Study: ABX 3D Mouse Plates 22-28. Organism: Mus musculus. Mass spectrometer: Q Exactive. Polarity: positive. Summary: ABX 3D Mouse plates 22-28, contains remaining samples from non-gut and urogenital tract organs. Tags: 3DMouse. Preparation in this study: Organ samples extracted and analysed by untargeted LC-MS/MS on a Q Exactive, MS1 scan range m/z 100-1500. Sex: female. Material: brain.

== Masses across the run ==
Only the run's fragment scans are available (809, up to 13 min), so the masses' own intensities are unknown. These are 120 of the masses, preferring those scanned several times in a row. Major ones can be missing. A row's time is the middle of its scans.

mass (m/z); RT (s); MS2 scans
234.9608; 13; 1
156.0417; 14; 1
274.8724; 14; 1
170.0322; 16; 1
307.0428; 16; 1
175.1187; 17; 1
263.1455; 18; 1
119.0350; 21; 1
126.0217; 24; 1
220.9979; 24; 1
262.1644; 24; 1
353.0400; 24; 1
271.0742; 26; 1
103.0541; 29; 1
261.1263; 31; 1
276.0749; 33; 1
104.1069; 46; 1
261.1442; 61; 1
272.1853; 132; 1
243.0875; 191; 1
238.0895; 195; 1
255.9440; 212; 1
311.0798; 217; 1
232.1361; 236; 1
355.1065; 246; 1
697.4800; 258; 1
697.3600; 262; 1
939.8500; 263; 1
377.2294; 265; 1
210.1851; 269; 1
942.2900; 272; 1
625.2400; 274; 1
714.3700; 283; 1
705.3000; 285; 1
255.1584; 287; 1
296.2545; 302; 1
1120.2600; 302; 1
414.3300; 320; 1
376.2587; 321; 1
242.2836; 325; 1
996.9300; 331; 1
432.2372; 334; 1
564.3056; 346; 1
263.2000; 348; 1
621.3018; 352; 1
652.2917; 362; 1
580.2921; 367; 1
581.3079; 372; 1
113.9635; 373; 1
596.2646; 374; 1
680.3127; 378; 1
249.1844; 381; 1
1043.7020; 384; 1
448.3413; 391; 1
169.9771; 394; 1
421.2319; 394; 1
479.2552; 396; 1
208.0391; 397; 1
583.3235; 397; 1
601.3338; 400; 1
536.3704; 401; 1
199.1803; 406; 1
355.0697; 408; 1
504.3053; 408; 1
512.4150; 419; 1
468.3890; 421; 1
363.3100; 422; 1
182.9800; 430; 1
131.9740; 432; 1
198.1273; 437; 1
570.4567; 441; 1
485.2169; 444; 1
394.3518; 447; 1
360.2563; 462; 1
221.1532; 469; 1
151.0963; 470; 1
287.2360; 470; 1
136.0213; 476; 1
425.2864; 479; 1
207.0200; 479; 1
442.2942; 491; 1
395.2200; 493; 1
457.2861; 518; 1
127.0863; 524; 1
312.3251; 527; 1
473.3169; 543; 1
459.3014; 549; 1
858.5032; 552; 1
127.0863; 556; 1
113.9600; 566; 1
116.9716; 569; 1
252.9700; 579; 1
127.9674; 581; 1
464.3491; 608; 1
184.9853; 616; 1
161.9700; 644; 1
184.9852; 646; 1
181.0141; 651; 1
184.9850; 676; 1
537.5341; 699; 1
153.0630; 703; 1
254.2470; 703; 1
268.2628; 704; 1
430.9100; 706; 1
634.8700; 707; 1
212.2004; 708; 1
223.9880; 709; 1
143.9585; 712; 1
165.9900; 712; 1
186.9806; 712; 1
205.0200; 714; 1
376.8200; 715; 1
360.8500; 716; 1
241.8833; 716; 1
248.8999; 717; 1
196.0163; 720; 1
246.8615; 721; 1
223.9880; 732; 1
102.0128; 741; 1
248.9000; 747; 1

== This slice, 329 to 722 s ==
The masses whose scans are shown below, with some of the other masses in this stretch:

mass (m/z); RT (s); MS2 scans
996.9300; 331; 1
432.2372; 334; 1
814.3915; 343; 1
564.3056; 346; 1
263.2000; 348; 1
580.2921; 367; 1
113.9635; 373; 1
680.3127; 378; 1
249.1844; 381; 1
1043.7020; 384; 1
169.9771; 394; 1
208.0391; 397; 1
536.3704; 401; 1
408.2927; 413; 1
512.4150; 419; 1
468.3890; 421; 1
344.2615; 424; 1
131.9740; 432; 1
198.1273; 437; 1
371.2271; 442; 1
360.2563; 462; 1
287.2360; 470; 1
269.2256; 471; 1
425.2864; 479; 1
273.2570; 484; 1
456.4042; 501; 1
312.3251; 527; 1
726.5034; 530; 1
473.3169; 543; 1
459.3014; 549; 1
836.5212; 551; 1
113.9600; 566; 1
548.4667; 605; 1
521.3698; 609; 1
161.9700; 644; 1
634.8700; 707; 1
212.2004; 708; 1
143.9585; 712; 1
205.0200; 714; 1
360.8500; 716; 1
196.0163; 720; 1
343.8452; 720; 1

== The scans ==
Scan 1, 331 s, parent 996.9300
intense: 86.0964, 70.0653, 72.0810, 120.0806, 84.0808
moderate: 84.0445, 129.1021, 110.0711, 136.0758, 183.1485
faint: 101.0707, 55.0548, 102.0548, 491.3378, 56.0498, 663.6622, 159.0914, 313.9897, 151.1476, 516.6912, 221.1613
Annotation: By mass alone: 136.0758 C8H10NO+, 129.1021 C6H13N2O+, 120.0806 C8H10N+, 110.0711 C5H8N3+, 102.0548 C4H8NO2+, 101.0707 C4H9N2O+, 86.0964 C5H12N+, 84.0808 C5H10N+, 84.0445 C4H6NO+, 72.0810 C4H10N+, 70.0653 C4H8N+, 56.0498 C3H6N+.

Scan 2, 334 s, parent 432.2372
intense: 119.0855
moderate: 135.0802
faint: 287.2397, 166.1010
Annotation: Ion formula C24H34NO6+; adduct and structure open. Estimated probability 0.93.
Fragment ions:
  135.0802 C9H11O+
  119.0855 C9H11+

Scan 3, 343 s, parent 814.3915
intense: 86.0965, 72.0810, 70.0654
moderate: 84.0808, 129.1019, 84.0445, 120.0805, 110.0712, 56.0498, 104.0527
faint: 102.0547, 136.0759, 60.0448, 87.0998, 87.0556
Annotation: By mass alone: 136.0759 C8H10NO+, 129.1019 C6H13N2O+, 120.0805 C8H10N+, 110.0712 C5H8N3+, 102.0547 C4H8NO2+, 86.0965 C5H12N+, 84.0808 C5H10N+, 84.0445 C4H6NO+, 72.0810 C4H10N+, 70.0654 C4H8N+, 56.0498 C3H6N+.

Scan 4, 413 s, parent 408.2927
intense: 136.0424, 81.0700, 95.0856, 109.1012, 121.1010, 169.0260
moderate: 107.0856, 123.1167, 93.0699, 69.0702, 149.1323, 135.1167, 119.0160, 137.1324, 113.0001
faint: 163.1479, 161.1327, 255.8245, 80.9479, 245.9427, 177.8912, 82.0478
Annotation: Likely formula C24H41NO2S ([M+H]+, ion C24H42NO2S+). Estimated probability 0.96.
Fragment ions:
  163.1479 C12H19+
  161.1327 C12H17+
  149.1323 C11H17+
  137.1324 C10H17+
  136.0424 C4H10NO2S+
  135.1167 C10H15+
  123.1167 C9H15+
  121.1010 C9H13+
  119.0160 C4H7O2S+
  109.1012 C8H13+
  107.0856 C8H11+
  95.0856 C7H11+
  93.0699 C7H9+
  81.0700 C6H9+
  69.0702 C5H9+
Ranked candidates for C24H41NO2S [M+H]+:
  COC(=O)C(N)CSCC=C(C)CCC=C(C)CCC=C(C)CCC=C(C)C, p=0.37
  COC(=O)C(CS)NCC=C(C)CCC=C(C)CCC=C(C)CCC=C(C)C, p=0.04
  COC(=O)C(N)CSC(C=C(C)CCC=C(C)C)CC=C(C)CCC=C(C)C, p=0.03
  something else, p=0.56

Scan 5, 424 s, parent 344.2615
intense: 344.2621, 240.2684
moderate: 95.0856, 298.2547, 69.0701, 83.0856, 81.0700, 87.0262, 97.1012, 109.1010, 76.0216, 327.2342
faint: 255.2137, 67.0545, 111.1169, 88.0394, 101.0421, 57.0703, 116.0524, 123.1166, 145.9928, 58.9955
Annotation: Likely formula C19H37NO2S ([M+H]+, ion C19H38NO2S+). Estimated probability 0.95.
Fragment ions:
  344.2621 C19H38NO2S+ precursor
  327.2342 C19H35O2S+ loss of NH3
  255.2137 C16H31S+ loss of C3H7NO2
  240.2684 C16H34N+
  123.1166 C9H15+
  116.0524 C5H10NS+
  111.1169 C8H15+
  109.1010 C8H13+
  101.0421 C5H9S+
  97.1012 C7H13+
  95.0856 C7H11+
  88.0394 C3H6NO2+
  87.0262 C4H7S+
  83.0856 C6H11+
  81.0700 C6H9+
  76.0216 C2H6NS+
  69.0701 C5H9+
  67.0545 C5H7+
  58.9955 C2H3S+
  57.0703 C4H9+
Ranked candidates for C19H37NO2S [M+H]+:
  CCCCCCCCCCCCCCCC1NC(C(=O)O)CS1 (in silico), p=0.21
  something else, p=0.79

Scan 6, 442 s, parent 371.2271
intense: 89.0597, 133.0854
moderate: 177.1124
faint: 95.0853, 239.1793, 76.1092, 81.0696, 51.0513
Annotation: Ion formula C16H35O9+; adduct and structure open. Estimated probability 0.99.
Fragment ions:
  177.1124 C8H17O4+
  133.0854 C6H13O3+
  95.0853 C7H11+
  89.0597 C4H9O2+
  81.0696 C6H9+

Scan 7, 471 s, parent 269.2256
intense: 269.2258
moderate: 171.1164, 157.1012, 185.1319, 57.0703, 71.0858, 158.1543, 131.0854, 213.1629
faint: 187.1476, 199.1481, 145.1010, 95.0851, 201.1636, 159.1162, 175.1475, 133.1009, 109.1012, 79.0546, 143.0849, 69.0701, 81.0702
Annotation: Ion formula C20H29+; adduct and structure open. Estimated probability 1.00.
Fragment ions:
  269.2258 C20H29+ precursor
  213.1629 C16H21+ loss of C4H8
  201.1636 C15H21+ loss of C5H8
  199.1481 C15H19+ loss of C5H10
  187.1476 C14H19+ loss of C6H10
  185.1319 C14H17+ loss of C6H12
  175.1475 C13H19+ loss of C7H10
  171.1164 C13H15+ loss of C7H14
  159.1162 C12H15+
  157.1012 C12H13+
  145.1010 C11H13+
  143.0849 C11H11+
  133.1009 C10H13+
  131.0854 C10H11+
  109.1012 C8H13+
  95.0851 C7H11+
  81.0702 C6H9+
  79.0546 C6H7+
  71.0858 C5H11+
  69.0701 C5H9+
  57.0703 C4H9+

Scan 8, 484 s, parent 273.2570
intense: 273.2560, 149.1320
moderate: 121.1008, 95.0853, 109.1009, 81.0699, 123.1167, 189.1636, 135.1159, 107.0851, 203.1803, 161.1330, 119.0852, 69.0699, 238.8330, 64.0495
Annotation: Ion formula C20H33+; adduct and structure open. Estimated probability 1.00.
Fragment ions:
  273.2560 C20H33+ precursor
  203.1803 C15H23+ loss of C5H10
  189.1636 C14H21+ loss of C6H12
  161.1330 C12H17+
  149.1320 C11H17+
  135.1159 C10H15+
  123.1167 C9H15+
  121.1008 C9H13+
  119.0852 C9H11+
  109.1009 C8H13+
  107.0851 C8H11+
  95.0853 C7H11+
  81.0699 C6H9+
  69.0699 C5H9+

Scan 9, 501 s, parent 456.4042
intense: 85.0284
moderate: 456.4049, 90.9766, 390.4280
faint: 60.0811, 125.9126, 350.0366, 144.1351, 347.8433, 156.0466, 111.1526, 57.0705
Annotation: Ion formula C27H54NO4+; adduct and structure open. A better scan would help confirm this. Estimated probability 0.95.
Fragment ions:
  456.4049 C27H54NO4+ precursor
  85.0284 C4H5O2+
  60.0811 C3H10N+
  57.0705 C4H9+

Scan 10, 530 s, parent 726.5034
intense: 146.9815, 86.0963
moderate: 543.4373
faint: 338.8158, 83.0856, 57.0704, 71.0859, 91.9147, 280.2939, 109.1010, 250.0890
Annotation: [M+Na]+ of PC 30:1, C38H74NO8P. Estimated probability 0.92.
Fragment ions:
  543.4373 C33H60NaO4+
  146.9815 C2H5NaO4P+
  109.1010 C8H13+
  86.0963 C5H12N+
  83.0856 C6H11+
  71.0859 C5H11+
  57.0704 C4H9+

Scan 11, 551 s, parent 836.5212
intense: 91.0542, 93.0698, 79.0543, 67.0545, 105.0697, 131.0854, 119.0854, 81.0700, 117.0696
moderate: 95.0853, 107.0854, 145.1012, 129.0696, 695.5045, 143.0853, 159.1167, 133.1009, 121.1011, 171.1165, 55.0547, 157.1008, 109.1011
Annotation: Tentative: PE 44:12 (C49H74NO8P, [M+H]+).
Fragment ions:
  695.5045 C47H67O4+
  171.1165 C13H15+
  159.1167 C12H15+
  157.1008 C12H13+
  145.1012 C11H13+
  143.0853 C11H11+
  133.1009 C10H13+
  131.0854 C10H11+
  129.0696 C10H9+
  121.1011 C9H13+
  119.0854 C9H11+
  117.0696 C9H9+
  109.1011 C8H13+
  107.0854 C8H11+
  105.0697 C8H9+
  95.0853 C7H11+
  93.0698 C7H9+
  91.0542 C7H7+

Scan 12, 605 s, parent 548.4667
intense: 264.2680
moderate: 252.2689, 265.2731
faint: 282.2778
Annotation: Ion formula C34H62NO4+; adduct and structure open. Estimated probability 1.00.
Fragment ions:
  264.2680 C18H34N+
  252.2689 C17H34N+

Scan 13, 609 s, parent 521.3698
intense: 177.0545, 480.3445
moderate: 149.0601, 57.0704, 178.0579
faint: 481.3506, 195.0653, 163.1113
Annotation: By mass alone: 163.1113 C11H15O+, 57.0704 C4H9+.

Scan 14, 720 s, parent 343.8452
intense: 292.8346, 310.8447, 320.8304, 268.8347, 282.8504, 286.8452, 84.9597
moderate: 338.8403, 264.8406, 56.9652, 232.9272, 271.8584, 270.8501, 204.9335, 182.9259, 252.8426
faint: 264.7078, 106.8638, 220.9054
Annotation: Reads as inorganic or metal-containing ion. Estimated probability 0.80.

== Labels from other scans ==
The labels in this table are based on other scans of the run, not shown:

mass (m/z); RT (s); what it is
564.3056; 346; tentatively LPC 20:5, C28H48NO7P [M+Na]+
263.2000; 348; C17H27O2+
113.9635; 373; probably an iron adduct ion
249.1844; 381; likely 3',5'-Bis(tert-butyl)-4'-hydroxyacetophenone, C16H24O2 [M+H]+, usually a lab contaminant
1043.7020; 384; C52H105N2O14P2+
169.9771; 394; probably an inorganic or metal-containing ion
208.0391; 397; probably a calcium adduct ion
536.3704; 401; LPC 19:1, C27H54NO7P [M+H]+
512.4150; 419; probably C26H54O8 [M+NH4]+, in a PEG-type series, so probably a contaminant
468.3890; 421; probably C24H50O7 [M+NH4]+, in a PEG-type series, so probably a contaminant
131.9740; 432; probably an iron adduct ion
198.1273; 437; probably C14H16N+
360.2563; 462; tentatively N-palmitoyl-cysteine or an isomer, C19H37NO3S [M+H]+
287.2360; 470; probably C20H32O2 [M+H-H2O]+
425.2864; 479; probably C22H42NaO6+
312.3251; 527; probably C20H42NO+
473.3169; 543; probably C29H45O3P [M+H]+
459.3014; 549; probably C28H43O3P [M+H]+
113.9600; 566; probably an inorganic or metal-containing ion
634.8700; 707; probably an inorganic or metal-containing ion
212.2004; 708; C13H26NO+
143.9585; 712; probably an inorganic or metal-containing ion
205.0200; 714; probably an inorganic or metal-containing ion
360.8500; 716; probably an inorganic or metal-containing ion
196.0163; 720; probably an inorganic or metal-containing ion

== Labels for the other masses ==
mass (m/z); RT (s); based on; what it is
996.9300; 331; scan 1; no label
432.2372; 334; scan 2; C24H34NO6+
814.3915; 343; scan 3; no label
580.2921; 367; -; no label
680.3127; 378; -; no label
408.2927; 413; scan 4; probably C24H41NO2S [M+H]+
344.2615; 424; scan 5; probably C19H37NO2S [M+H]+
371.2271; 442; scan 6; C16H35O9+
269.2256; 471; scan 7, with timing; probably [M+H-2H2O]+ of the molecule that gives 287.2360 (C20H32O2)
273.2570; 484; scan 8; C20H33+
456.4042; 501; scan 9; probably C27H54NO4+
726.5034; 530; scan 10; PC 30:1, C38H74NO8P [M+Na]+
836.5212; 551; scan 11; tentatively PE 44:12 or an isomer, C49H74NO8P [M+H]+
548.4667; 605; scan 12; C34H62NO4+
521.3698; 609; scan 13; no label
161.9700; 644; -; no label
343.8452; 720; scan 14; probably an inorganic or metal-containing ion

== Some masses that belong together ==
- At 470 s, 2 masses probably come from one molecule, C20H32O2: 287.2360 [M+H-H2O]+ and 269.2256 [M+H-2H2O]+.